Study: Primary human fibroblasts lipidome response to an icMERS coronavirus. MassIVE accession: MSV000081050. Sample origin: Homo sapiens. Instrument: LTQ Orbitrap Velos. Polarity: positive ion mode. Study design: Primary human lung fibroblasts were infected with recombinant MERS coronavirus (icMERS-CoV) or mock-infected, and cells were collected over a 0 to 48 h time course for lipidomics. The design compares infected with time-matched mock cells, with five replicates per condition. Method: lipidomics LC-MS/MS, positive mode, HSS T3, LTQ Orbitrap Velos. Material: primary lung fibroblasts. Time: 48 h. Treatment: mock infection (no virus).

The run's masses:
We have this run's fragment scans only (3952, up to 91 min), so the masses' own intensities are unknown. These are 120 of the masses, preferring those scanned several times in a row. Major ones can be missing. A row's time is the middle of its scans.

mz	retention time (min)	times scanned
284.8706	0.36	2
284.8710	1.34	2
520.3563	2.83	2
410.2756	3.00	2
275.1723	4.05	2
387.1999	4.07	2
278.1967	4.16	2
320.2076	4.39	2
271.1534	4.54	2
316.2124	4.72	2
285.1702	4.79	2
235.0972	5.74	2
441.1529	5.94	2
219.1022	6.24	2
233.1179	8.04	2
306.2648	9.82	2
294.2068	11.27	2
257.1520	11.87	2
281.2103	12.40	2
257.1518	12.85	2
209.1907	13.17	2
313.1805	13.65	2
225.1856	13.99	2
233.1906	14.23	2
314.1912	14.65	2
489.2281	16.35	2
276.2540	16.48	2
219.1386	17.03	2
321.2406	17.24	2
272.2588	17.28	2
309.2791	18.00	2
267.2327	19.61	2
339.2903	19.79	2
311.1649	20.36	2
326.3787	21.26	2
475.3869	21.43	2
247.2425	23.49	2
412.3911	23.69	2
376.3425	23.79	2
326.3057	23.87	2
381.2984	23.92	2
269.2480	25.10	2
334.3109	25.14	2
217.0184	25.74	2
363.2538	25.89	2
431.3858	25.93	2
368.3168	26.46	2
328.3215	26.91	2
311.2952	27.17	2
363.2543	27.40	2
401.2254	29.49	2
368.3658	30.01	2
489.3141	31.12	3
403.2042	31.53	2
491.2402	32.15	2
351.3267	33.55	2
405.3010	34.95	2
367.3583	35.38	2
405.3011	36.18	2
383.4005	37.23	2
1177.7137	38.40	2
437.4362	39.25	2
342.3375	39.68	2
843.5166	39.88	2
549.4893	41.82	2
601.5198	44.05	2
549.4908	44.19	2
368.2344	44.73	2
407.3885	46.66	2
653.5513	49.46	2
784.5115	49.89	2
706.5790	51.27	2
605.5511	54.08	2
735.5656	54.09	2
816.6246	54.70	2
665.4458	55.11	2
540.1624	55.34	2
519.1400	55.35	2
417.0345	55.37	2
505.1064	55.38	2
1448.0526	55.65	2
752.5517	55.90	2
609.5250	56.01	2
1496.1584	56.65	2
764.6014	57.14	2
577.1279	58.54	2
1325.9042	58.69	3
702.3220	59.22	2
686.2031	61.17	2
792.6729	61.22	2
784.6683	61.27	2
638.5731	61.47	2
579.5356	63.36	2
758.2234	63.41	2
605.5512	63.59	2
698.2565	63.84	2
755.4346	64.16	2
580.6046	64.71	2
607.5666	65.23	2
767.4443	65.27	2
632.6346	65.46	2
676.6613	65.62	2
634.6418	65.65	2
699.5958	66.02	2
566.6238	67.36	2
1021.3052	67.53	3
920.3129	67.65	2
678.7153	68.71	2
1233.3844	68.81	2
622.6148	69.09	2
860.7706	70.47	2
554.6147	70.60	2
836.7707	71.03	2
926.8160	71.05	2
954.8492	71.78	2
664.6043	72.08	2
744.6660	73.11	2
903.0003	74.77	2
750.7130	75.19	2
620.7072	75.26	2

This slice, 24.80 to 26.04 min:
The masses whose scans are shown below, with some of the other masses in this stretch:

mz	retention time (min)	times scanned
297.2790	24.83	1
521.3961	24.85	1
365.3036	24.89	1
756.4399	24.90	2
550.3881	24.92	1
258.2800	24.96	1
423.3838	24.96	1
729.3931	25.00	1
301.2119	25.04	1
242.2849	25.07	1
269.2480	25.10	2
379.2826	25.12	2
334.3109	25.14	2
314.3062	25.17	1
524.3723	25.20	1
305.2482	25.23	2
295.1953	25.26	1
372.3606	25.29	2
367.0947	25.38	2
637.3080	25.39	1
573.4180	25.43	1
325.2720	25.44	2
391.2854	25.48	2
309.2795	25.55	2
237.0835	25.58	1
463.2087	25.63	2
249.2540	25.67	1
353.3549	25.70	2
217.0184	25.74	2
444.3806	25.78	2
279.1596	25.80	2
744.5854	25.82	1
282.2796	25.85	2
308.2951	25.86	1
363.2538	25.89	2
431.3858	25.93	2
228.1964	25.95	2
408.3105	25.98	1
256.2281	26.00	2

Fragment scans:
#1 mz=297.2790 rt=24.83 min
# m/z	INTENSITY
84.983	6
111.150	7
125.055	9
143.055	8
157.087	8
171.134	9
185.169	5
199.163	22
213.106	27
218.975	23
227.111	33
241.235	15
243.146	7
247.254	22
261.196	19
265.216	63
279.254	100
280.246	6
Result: Tentative composition C19H37O2+. A better scan would help confirm this. Some main peaks are unassigned, so the spectrum may be mixed.

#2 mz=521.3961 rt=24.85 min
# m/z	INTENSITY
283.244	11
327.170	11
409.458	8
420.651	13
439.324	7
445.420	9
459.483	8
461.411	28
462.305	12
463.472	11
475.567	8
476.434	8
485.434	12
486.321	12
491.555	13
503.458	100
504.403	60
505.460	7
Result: Tentative composition C30H53N2O5+. A better scan would help confirm this. Some main peaks are unassigned, so the spectrum may be mixed.

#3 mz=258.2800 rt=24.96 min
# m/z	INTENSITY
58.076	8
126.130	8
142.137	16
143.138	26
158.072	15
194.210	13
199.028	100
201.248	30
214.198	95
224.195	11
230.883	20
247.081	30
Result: Tentative composition C16H36NO+. A better scan would help confirm this. Some main peaks are unassigned, so the spectrum may be mixed.

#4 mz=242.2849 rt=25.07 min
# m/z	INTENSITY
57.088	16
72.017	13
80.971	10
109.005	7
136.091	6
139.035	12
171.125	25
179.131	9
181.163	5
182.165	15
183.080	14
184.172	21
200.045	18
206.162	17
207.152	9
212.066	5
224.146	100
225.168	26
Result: Tentative composition C16H36N+. Some main peaks are unassigned, so the spectrum may be mixed.

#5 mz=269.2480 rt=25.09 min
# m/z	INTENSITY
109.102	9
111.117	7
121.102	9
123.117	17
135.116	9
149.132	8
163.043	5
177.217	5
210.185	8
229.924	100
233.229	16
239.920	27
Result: Tentative composition C17H33O2+.

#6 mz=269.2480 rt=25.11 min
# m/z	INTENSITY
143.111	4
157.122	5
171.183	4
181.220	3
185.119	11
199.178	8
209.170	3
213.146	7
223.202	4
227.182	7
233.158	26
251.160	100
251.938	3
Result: Tentative composition C17H33O2+. A better scan would help confirm this. Some main peaks are unassigned, so the spectrum may be mixed.

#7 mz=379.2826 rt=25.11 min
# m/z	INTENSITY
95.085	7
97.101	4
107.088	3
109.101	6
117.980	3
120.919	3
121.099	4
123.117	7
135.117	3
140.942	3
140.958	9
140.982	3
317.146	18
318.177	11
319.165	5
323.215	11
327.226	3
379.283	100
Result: Small ions: 135.117 C10H15+, 123.117 C9H15+, 109.101 C8H13+, 95.085 C7H11+.

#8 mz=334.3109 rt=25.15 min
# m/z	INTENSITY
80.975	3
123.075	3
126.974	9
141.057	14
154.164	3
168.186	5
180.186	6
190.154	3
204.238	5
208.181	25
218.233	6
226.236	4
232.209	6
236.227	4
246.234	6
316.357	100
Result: Ion formula C22H40NO+; adduct and structure open. A better scan would help confirm this. Some main peaks are unassigned, so the spectrum may be mixed.

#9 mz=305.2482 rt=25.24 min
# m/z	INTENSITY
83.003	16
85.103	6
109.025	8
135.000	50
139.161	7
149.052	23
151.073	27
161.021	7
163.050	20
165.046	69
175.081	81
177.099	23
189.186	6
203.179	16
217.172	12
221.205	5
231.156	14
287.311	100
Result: Ion formula C20H33O2+; adduct and structure open. A better scan would help confirm this. Some main peaks are unassigned, so the spectrum may be mixed.

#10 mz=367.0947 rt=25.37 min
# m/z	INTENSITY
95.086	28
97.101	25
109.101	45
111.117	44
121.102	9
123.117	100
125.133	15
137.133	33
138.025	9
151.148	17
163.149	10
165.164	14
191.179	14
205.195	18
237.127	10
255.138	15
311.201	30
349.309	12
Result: Small ions: 165.164 C12H21+, 163.149 C12H19+, 151.148 C11H19+, 137.133 C10H17+, 125.133 C9H17+, 123.117 C9H15+, 121.102 C9H13+, 111.117 C8H15+, 109.101 C8H13+, 97.101 C7H13+, 95.086 C7H11+. Ranked ion formulas (unconfirmed): C18H20ClO6+ 0.24.

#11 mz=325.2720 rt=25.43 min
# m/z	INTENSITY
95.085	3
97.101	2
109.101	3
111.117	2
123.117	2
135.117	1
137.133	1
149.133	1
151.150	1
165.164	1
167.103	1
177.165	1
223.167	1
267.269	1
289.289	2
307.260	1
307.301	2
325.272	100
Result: Small ions: 149.133 C11H17+, 123.117 C9H15+, 111.117 C8H15+, 109.101 C8H13+, 97.101 C7H13+, 95.085 C7H11+.

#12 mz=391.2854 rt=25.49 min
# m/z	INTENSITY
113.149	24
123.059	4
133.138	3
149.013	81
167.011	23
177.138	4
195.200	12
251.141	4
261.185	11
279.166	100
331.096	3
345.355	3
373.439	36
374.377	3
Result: Tentative composition C24H39O4+. Some main peaks are unassigned, so the spectrum may be mixed.

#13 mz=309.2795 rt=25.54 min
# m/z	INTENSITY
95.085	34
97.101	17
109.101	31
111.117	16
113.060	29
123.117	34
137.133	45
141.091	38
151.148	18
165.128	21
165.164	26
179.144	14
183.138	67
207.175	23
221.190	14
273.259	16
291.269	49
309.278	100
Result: Ion formula C20H37O2+; adduct and structure open. Estimated probability 1.00.
Fragment ions: m/z 309.278 C20H37O2+ precursor; m/z 291.269 C20H35O+ (loss of H2O); m/z 273.259 C20H33+ (loss of 2 H2O); m/z 221.190 C15H25O+ (loss of C5H12O); m/z 207.175 C14H23O+ (loss of C6H14O); m/z 183.138 C11H19O2+ (loss of C9H18); m/z 179.144 C12H19O+ (loss of C8H18O); m/z 165.164 C12H21+ (loss of C8H16O2); m/z 165.128 C11H17O+ (loss of C9H20O); m/z 151.148 C11H19+ (loss of C9H18O2); m/z 141.091 C8H13O2+ (loss of C12H24); m/z 137.133 C10H17+ (loss of C10H20O2); m/z 123.117 C9H15+ (loss of C11H22O2); m/z 113.060 C6H9O2+ (loss of C14H28); m/z 111.117 C8H15+ (loss of C12H22O2); m/z 109.101 C8H13+; m/z 97.101 C7H13+; m/z 95.085 C7H11+

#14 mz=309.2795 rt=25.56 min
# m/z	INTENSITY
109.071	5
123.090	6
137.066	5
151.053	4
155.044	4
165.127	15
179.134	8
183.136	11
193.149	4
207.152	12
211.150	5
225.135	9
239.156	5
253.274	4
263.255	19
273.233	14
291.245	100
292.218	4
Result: Ion formula C20H37O2+; adduct and structure open. A better scan would help confirm this. Some main peaks are unassigned, so the spectrum may be mixed.

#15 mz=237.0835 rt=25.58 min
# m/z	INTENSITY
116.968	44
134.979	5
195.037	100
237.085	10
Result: Likely inorganic or metal-containing ion. Estimated probability 0.93.

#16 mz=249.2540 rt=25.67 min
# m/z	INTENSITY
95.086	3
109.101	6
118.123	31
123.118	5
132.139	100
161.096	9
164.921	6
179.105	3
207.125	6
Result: Small ions: 132.139 C7H18NO+, 118.123 C6H16NO+.

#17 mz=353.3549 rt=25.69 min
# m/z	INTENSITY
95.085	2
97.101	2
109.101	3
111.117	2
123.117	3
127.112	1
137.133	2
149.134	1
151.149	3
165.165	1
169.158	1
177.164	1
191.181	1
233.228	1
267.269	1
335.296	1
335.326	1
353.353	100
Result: Small ions: 165.165 C12H21+, 151.149 C11H19+, 137.133 C10H17+, 127.112 C8H15O+, 123.117 C9H15+, 111.117 C8H15+, 109.101 C8H13+, 97.101 C7H13+, 95.085 C7H11+. Ranked ion formulas (unconfirmed): C22H45N2O+ 0.15.

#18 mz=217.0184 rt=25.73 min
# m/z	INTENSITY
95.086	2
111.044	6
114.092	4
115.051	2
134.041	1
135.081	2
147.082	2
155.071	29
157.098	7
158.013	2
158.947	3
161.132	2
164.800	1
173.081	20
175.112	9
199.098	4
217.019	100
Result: Small ions: 111.044 C6H7O2+.

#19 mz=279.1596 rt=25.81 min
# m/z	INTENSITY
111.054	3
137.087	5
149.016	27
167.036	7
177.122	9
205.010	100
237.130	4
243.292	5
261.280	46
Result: Ion formula C16H23O4+; adduct and structure open. A better scan would help confirm this. Some main peaks are unassigned, so the spectrum may be mixed.

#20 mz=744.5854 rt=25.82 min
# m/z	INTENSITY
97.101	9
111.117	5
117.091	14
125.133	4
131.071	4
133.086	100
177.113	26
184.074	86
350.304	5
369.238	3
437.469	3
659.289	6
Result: Small ions: 133.086 C6H13O3+, 117.091 C6H13O2+, 97.101 C7H13+. Often a marker: 133.086 (polyethylene glycol unit); isomers are possible.

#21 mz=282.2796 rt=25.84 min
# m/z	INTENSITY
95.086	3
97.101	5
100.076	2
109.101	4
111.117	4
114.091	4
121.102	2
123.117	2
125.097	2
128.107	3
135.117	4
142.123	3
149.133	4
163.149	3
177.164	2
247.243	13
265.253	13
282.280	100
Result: Tentatively the lipid FA 18:1 amide (C18H35NO, [M+H]+). Estimated probability 0.53.
Fragment ions: m/z 282.280 C18H36NO+ precursor; m/z 265.253 C18H33O+ (loss of NH3); m/z 247.243 C18H31+ (loss of H2O + NH3); m/z 149.133 C11H17+; m/z 142.123 C8H16NO+ (loss of C10H20); m/z 135.117 C10H15+; m/z 128.107 C7H14NO+ (loss of C11H22); m/z 125.097 C8H13O+ (loss of C10H23N); m/z 123.117 C9H15+ (loss of C9H21NO); m/z 121.102 C9H13+; m/z 114.091 C6H12NO+ (loss of C12H24); m/z 111.117 C8H15+ (loss of C10H21NO); m/z 109.101 C8H13+ (loss of C10H23NO); m/z 100.076 C5H10NO+ (loss of C13H26); m/z 97.101 C7H13+ (loss of C11H23NO); m/z 95.086 C7H11+ (loss of C11H25NO)

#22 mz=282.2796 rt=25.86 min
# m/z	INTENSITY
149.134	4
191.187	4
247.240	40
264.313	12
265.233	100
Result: Tentative composition C18H36NO+. Some main peaks are unassigned, so the spectrum may be mixed.

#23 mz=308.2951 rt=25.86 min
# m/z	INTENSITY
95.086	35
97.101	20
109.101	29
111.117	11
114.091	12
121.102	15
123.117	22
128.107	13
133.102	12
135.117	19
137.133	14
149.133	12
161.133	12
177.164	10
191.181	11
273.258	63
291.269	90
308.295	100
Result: Probably FA 20:2 amide, C20H37NO, as [M+H]+. Estimated probability 0.88.
Fragment ions: m/z 308.295 C20H38NO+ precursor; m/z 291.269 C20H35O+ (loss of NH3); m/z 273.258 C20H33+ (loss of H2O + NH3); m/z 177.164 C13H21+ (loss of C7H17NO); m/z 161.133 C12H17+; m/z 149.133 C11H17+ (loss of C9H21NO); m/z 137.133 C10H17+ (loss of C10H21NO); m/z 135.117 C10H15+ (loss of C10H23NO); m/z 133.102 C10H13+; m/z 128.107 C7H14NO+ (loss of C13H24); m/z 123.117 C9H15+ (loss of C11H23NO); m/z 121.102 C9H13+ (loss of C11H25NO); m/z 114.091 C6H12NO+ (loss of C14H26); m/z 111.117 C8H15+ (loss of C12H23NO); m/z 109.101 C8H13+ (loss of C12H25NO); m/z 97.101 C7H13+; m/z 95.086 C7H11+

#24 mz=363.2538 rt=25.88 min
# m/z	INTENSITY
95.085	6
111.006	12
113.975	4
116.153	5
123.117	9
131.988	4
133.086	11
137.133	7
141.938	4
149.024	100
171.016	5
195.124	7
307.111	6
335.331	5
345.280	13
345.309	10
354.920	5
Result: Tentative composition C22H35O4+. A better scan would help confirm this. Estimated probability 0.80.
Fragment ions: m/z 149.024 C8H5O3+; m/z 137.133 C10H17+; m/z 123.117 C9H15+; m/z 95.085 C7H11+

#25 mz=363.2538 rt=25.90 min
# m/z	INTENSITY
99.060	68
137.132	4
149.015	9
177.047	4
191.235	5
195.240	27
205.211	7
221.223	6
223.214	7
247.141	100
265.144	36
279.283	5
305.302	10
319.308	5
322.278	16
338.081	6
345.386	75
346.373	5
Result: Tentative composition C22H35O4+. Some main peaks are unassigned, so the spectrum may be mixed.

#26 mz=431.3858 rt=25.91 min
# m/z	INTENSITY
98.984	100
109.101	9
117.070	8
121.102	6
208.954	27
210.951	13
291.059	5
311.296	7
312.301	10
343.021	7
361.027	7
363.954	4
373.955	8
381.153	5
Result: Small ions: 121.102 C9H13+, 117.070 C9H9+, 109.101 C8H13+.

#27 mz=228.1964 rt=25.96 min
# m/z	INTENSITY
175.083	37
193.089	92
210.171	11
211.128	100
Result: Tentative composition C13H26NO2+. Some main peaks are unassigned, so the spectrum may be mixed.

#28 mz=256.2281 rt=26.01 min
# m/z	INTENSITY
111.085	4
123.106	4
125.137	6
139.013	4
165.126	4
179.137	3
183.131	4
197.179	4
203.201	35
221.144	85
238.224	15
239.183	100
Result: Ion formula C15H30NO2+; adduct and structure open. A better scan would help confirm this. Some main peaks are unassigned, so the spectrum may be mixed.

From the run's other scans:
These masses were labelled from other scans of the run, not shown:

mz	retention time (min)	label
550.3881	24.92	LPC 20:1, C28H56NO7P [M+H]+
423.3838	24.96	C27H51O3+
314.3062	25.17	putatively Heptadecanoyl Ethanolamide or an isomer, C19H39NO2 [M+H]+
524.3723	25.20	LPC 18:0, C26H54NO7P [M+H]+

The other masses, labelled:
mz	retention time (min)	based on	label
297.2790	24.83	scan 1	tentatively C19H37O2+ (the spectrum may be mixed)
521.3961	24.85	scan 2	tentatively C30H53N2O5+ (the spectrum may be mixed)
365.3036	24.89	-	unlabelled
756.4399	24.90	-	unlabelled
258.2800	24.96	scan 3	tentatively C16H36NO+ (the spectrum may be mixed)
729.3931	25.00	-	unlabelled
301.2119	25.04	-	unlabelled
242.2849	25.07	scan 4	tentatively C16H36N+ (the spectrum may be mixed)
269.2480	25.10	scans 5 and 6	tentatively C17H33O2+
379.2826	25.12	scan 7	unlabelled
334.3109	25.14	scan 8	probably C22H40NO+ (the spectrum may be mixed)
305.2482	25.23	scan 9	probably C20H33O2+ (the spectrum may be mixed)
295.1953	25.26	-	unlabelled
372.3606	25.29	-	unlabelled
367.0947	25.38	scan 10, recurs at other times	unlabelled (perhaps background, or a peak's tail)
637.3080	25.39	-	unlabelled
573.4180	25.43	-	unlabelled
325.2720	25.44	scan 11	unlabelled
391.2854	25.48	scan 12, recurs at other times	tentatively C24H39O4+ (the spectrum may be mixed) (perhaps background, or a peak's tail)
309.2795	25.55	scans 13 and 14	C20H37O2+
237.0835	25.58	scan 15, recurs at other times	probably an inorganic or metal-containing ion (perhaps background, or a peak's tail)
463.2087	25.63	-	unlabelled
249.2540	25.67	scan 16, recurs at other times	unlabelled (perhaps background, or a peak's tail)
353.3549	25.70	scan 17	unlabelled
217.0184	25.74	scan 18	unlabelled
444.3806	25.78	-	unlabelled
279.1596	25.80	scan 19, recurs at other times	probably C16H23O4+ (the spectrum may be mixed) (perhaps background, or a peak's tail)
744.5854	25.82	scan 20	unlabelled
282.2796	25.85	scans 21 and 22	tentatively FA 18:1 amide, C18H35NO [M+H]+, usually a lab contaminant
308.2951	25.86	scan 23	likely FA 20:2 amide, C20H37NO [M+H]+
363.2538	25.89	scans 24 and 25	tentatively C22H35O4+
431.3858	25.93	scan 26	unlabelled
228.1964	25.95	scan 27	tentatively C13H26NO2+ (the spectrum may be mixed)
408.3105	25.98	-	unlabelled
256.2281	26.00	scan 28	probably C15H30NO2+ (the spectrum may be mixed)